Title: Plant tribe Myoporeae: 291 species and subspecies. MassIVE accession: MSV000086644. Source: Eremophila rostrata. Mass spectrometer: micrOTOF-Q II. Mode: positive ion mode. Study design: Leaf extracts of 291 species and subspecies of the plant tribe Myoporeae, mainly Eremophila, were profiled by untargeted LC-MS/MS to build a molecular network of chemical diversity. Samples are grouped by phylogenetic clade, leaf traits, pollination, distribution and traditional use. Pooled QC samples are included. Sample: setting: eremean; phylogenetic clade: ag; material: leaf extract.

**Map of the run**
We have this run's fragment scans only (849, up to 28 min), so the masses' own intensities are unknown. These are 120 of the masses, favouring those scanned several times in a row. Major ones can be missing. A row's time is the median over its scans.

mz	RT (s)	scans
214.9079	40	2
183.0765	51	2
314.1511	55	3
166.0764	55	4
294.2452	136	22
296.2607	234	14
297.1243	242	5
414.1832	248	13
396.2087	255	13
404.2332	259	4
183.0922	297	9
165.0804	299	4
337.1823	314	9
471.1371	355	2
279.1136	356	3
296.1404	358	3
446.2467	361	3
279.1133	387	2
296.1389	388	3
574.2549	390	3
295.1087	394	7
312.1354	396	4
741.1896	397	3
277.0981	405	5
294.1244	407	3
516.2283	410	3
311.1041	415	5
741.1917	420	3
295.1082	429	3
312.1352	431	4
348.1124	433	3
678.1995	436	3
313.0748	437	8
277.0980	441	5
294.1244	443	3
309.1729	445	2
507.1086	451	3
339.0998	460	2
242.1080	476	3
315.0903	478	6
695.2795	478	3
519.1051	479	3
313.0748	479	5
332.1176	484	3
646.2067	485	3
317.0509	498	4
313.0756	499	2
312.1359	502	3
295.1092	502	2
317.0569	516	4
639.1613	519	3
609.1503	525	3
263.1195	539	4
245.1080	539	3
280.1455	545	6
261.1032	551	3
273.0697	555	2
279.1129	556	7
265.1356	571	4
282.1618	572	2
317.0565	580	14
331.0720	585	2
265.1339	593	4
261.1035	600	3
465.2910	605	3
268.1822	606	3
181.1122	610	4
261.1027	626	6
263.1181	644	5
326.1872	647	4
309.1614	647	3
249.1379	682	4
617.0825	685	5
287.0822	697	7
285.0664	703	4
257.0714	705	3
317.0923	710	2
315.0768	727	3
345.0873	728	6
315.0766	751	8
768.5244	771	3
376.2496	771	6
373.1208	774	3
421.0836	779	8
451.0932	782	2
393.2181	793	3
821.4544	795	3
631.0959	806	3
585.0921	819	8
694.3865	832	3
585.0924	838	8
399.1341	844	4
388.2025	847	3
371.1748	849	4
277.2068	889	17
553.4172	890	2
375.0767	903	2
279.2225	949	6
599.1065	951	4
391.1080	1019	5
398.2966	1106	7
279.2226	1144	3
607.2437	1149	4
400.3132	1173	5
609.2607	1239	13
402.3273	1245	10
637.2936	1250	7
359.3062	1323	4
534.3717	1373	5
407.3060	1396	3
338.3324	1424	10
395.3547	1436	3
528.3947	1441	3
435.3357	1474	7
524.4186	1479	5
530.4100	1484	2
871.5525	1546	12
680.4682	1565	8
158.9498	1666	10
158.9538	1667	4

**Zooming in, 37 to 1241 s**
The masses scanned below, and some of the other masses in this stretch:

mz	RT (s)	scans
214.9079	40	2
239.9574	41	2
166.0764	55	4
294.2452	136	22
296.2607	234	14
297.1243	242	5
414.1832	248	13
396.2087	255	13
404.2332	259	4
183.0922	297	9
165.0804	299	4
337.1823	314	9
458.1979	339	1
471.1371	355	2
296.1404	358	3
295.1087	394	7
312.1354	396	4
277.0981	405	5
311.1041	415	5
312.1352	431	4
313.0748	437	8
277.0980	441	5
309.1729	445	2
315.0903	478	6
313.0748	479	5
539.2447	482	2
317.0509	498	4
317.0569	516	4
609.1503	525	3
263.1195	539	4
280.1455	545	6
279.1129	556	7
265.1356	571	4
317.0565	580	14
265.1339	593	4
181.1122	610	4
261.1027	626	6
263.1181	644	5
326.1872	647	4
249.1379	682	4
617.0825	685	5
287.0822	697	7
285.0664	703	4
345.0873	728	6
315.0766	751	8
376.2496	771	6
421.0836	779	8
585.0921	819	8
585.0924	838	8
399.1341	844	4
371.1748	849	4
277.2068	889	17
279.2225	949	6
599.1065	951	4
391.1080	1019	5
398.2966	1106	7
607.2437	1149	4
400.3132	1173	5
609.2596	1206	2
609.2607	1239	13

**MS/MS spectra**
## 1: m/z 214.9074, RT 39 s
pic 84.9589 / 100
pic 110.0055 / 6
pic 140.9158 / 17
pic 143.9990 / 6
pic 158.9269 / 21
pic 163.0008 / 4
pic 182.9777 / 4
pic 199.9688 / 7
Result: Reads as inorganic or metal-containing ion. Estimated probability 0.80.

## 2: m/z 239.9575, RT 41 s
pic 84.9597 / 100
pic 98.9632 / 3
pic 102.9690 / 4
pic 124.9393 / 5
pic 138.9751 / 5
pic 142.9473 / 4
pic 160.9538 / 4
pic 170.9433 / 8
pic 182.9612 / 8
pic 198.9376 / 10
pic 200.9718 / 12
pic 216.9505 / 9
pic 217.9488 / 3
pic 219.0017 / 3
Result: Reads as inorganic or metal-containing ion. Estimated probability 0.80.

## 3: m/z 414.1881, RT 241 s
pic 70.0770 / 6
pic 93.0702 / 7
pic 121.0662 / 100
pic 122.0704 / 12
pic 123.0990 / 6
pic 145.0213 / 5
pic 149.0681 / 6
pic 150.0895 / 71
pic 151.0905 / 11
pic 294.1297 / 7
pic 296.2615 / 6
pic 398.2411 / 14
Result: Ion formula probably C23H28NO6+. A better scan would help confirm this. Estimated probability 0.70.

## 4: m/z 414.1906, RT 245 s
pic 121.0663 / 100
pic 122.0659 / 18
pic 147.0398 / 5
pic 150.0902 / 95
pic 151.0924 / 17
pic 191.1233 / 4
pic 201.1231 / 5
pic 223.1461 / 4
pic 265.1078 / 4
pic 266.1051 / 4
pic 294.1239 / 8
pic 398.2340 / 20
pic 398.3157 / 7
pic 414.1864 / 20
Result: Ion formula probably C23H28NO6+. A better scan would help confirm this. Estimated probability 0.71.

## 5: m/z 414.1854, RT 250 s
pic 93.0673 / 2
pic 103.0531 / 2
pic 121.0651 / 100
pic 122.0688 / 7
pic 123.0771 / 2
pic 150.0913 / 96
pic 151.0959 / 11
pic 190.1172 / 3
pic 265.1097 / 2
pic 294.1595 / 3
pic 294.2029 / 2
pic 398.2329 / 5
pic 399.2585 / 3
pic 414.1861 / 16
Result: Ion formula probably C23H28NO6+. Estimated probability 0.73.

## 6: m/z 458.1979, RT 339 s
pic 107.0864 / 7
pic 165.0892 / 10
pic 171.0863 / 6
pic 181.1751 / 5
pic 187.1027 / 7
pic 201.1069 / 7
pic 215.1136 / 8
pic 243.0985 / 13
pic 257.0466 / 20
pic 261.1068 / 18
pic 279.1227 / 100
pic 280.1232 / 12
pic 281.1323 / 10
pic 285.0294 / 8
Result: Ion formula probably C21H32NO10+. Estimated probability 0.81.

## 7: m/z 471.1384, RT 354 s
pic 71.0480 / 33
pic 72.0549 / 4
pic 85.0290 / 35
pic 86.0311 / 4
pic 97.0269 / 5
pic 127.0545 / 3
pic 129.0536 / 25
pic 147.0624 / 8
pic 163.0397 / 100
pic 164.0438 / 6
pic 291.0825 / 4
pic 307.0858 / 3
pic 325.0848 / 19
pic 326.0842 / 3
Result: Reads as metal adduct ion. Estimated probability 0.58.

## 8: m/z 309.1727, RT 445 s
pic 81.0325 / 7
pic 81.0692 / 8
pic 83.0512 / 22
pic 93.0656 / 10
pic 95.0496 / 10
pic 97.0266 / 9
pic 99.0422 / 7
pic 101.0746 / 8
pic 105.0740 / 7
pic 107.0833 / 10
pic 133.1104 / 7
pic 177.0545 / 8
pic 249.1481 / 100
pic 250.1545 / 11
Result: C17H25O5+; most likely C17H24O5 as [M+H]+. No structure assigned. Estimated probability 0.79.
Structure candidates for C17H24O5 [M+H]+, most likely first: CC(=O)OCC(CCCC1=CC(=O)OC1)CC(=O)C=C(C)C (0.20) | CC(=O)OC(C(=O)C=C(C)CCCC1=CC(=O)OC1)C(C)C (0.04) | not listed (0.76)

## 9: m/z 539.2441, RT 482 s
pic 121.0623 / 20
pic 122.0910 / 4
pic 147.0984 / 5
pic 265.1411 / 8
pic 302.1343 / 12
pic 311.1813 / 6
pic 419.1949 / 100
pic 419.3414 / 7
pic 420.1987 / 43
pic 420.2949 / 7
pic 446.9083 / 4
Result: Ion formula probably C27H39O11+. A better scan would help confirm this. Estimated probability 0.61.

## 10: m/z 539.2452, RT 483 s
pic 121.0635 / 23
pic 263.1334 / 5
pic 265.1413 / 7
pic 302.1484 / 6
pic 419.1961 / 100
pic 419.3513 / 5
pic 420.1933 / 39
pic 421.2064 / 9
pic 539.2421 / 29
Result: Ion formula probably C27H39O11+. A better scan would help confirm this.

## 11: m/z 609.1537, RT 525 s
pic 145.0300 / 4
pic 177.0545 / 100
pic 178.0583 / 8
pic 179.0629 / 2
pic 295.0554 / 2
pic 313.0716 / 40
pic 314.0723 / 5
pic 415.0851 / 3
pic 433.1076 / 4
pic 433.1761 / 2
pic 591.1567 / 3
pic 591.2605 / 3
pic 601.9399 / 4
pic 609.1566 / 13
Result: C31H29O13+; most likely C31H28O13 as [M+H]+. No structure assigned. Estimated probability 0.98.
Structure candidates for C31H28O13 [M+H]+, most likely first: COc1cc(C=CC(=O)OC2C(c3c(O)cc(O)c4c(=O)cc(-c5ccc(O)cc5)oc34)OC(CO)C(O)C2O)ccc1O (0.26) | Vitexin 2''-O-(E)-ferulate, COc1cc(C=CC(=O)OC2C(c3c(O)cc4oc(-c5ccc(O)cc5)cc(=O)c4c3O)OC(CO)C(O)C2O)ccc1O (0.07) | not listed (0.67)

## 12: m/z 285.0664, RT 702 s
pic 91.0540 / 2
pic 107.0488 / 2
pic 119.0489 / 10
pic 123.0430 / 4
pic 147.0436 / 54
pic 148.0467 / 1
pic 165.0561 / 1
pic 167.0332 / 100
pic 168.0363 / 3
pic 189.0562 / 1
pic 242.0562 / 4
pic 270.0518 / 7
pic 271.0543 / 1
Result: Probably not a sample metabolite as such: calcium adduct ion, CaC11H17O6+. Estimated probability 0.54.

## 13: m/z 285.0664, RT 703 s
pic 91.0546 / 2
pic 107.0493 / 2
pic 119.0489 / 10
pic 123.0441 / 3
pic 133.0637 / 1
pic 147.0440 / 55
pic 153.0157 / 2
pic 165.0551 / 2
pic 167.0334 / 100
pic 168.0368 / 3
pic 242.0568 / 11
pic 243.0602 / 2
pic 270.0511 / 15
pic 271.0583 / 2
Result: Probably not a sample metabolite as such: calcium adduct ion, CaC11H17O6+. Estimated probability 0.54.

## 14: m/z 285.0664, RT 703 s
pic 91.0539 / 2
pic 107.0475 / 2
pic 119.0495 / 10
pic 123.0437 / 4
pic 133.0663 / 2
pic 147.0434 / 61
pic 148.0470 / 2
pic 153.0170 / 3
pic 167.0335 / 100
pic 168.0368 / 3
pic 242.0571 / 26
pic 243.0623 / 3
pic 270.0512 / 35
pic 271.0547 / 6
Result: Probably not a sample metabolite as such: calcium adduct ion, CaC11H17O6+. Estimated probability 0.54.

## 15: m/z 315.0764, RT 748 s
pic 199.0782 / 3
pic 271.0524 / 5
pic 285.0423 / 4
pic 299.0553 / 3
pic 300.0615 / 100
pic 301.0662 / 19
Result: Reads as metal adduct ion. Estimated probability 0.62.

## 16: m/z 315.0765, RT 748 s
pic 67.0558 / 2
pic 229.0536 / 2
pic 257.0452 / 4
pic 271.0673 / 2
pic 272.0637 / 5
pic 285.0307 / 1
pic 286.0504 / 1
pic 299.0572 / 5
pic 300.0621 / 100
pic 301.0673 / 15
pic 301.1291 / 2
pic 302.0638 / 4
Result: Reads as metal adduct ion. Estimated probability 0.62.

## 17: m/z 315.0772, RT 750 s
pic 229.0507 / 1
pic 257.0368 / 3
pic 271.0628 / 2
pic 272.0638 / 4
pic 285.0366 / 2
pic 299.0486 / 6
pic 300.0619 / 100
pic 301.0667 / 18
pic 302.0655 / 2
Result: Reads as metal adduct ion. Estimated probability 0.62.

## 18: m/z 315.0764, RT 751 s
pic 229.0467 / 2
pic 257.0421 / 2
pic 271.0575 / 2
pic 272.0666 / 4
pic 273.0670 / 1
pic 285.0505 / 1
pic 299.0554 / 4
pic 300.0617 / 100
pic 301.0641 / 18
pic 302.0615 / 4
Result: Reads as metal adduct ion. Estimated probability 0.62.

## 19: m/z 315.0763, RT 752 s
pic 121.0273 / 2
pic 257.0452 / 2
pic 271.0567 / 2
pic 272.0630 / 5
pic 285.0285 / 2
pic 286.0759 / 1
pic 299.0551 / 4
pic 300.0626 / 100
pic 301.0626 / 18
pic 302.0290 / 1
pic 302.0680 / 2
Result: Reads as metal adduct ion. Estimated probability 0.62.

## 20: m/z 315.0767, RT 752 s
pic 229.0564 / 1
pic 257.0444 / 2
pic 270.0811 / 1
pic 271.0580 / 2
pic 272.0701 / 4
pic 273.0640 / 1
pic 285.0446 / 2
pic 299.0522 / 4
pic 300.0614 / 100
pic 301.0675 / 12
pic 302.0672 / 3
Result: Reads as metal adduct ion. Estimated probability 0.62.

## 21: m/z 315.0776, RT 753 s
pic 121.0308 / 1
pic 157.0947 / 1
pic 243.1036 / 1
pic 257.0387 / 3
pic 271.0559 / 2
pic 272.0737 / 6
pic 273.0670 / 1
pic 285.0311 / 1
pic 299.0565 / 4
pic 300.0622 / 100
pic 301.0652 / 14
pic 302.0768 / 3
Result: Reads as metal adduct ion. Estimated probability 0.62.

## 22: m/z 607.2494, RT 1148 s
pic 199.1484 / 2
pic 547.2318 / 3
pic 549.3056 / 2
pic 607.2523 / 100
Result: Ion formula probably C32H40NaO10+. Estimated probability 0.71.

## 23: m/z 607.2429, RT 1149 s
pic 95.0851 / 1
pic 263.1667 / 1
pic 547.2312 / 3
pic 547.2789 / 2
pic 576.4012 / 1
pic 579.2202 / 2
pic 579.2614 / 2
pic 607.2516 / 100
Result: Ion formula probably C32H40NaO10+. A better scan would help confirm this. Estimated probability 0.70.

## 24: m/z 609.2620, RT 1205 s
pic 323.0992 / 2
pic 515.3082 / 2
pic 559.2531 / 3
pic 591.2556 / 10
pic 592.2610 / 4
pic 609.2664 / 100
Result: Ion formula probably C32H42NaO10+. A better scan would help confirm this. Estimated probability 0.77.

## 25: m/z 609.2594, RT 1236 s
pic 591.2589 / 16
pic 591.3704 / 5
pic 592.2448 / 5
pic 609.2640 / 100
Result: Ion formula probably C32H42NaO10+. A better scan would help confirm this. Estimated probability 0.75.

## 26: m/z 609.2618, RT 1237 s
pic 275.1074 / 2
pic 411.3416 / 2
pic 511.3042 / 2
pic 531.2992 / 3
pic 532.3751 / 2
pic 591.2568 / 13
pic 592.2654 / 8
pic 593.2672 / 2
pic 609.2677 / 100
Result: Ion formula probably C32H42NaO10+. A better scan would help confirm this. Estimated probability 0.76.

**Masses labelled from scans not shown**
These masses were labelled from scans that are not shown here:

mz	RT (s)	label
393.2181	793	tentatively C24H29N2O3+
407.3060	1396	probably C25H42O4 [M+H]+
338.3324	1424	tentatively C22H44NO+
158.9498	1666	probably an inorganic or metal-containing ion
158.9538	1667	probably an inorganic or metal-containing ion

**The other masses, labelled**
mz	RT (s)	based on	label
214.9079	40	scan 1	probably an inorganic or metal-containing ion
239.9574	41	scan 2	probably an inorganic or metal-containing ion
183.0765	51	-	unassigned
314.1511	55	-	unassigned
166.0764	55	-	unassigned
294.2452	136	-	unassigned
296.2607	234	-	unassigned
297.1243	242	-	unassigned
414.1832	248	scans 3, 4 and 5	tentatively C23H28NO6+
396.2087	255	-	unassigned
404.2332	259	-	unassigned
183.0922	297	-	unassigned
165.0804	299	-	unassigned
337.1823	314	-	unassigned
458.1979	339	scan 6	tentatively C21H32NO10+
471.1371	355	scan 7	probably a metal adduct ion
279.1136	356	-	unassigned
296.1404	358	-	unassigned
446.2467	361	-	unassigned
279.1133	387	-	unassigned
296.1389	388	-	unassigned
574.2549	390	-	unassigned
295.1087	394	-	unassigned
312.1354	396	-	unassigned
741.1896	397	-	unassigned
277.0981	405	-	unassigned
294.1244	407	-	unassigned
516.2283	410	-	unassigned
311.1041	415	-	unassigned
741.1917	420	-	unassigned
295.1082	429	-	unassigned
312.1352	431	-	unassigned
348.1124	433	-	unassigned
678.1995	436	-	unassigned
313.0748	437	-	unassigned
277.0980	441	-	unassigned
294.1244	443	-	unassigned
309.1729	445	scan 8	probably C17H24O5 [M+H]+
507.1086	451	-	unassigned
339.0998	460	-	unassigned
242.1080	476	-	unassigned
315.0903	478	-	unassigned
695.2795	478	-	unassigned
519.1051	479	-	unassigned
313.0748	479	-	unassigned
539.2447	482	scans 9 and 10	tentatively C27H39O11+
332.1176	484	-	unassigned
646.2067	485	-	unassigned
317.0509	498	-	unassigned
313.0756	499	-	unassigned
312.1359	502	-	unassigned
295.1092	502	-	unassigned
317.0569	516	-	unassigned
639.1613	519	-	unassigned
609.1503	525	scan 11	probably C31H28O13 [M+H]+
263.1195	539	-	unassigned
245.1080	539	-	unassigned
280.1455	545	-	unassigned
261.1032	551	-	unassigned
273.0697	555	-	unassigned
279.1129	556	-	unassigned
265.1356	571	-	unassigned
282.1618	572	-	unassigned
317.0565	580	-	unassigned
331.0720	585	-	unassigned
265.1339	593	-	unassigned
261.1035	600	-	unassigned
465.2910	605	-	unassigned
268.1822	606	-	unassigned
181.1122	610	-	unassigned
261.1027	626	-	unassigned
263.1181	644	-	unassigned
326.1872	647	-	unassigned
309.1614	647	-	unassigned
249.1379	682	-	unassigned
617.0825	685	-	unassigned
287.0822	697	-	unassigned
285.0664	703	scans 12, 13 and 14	probably a calcium adduct ion
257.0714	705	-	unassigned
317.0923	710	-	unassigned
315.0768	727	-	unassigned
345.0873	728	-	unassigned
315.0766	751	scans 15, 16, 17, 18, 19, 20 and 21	probably a metal adduct ion
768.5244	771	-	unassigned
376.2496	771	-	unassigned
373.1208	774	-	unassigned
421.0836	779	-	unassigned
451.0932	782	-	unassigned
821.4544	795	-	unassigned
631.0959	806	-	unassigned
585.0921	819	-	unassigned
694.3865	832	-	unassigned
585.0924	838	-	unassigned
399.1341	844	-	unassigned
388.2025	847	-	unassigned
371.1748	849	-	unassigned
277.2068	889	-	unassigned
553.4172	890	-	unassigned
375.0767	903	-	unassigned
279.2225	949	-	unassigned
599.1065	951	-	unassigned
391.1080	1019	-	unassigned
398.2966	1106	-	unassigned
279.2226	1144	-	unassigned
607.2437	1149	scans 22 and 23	tentatively C32H40NaO10+
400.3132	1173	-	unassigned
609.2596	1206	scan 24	tentatively C32H42NaO10+
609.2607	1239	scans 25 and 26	tentatively C32H42NaO10+
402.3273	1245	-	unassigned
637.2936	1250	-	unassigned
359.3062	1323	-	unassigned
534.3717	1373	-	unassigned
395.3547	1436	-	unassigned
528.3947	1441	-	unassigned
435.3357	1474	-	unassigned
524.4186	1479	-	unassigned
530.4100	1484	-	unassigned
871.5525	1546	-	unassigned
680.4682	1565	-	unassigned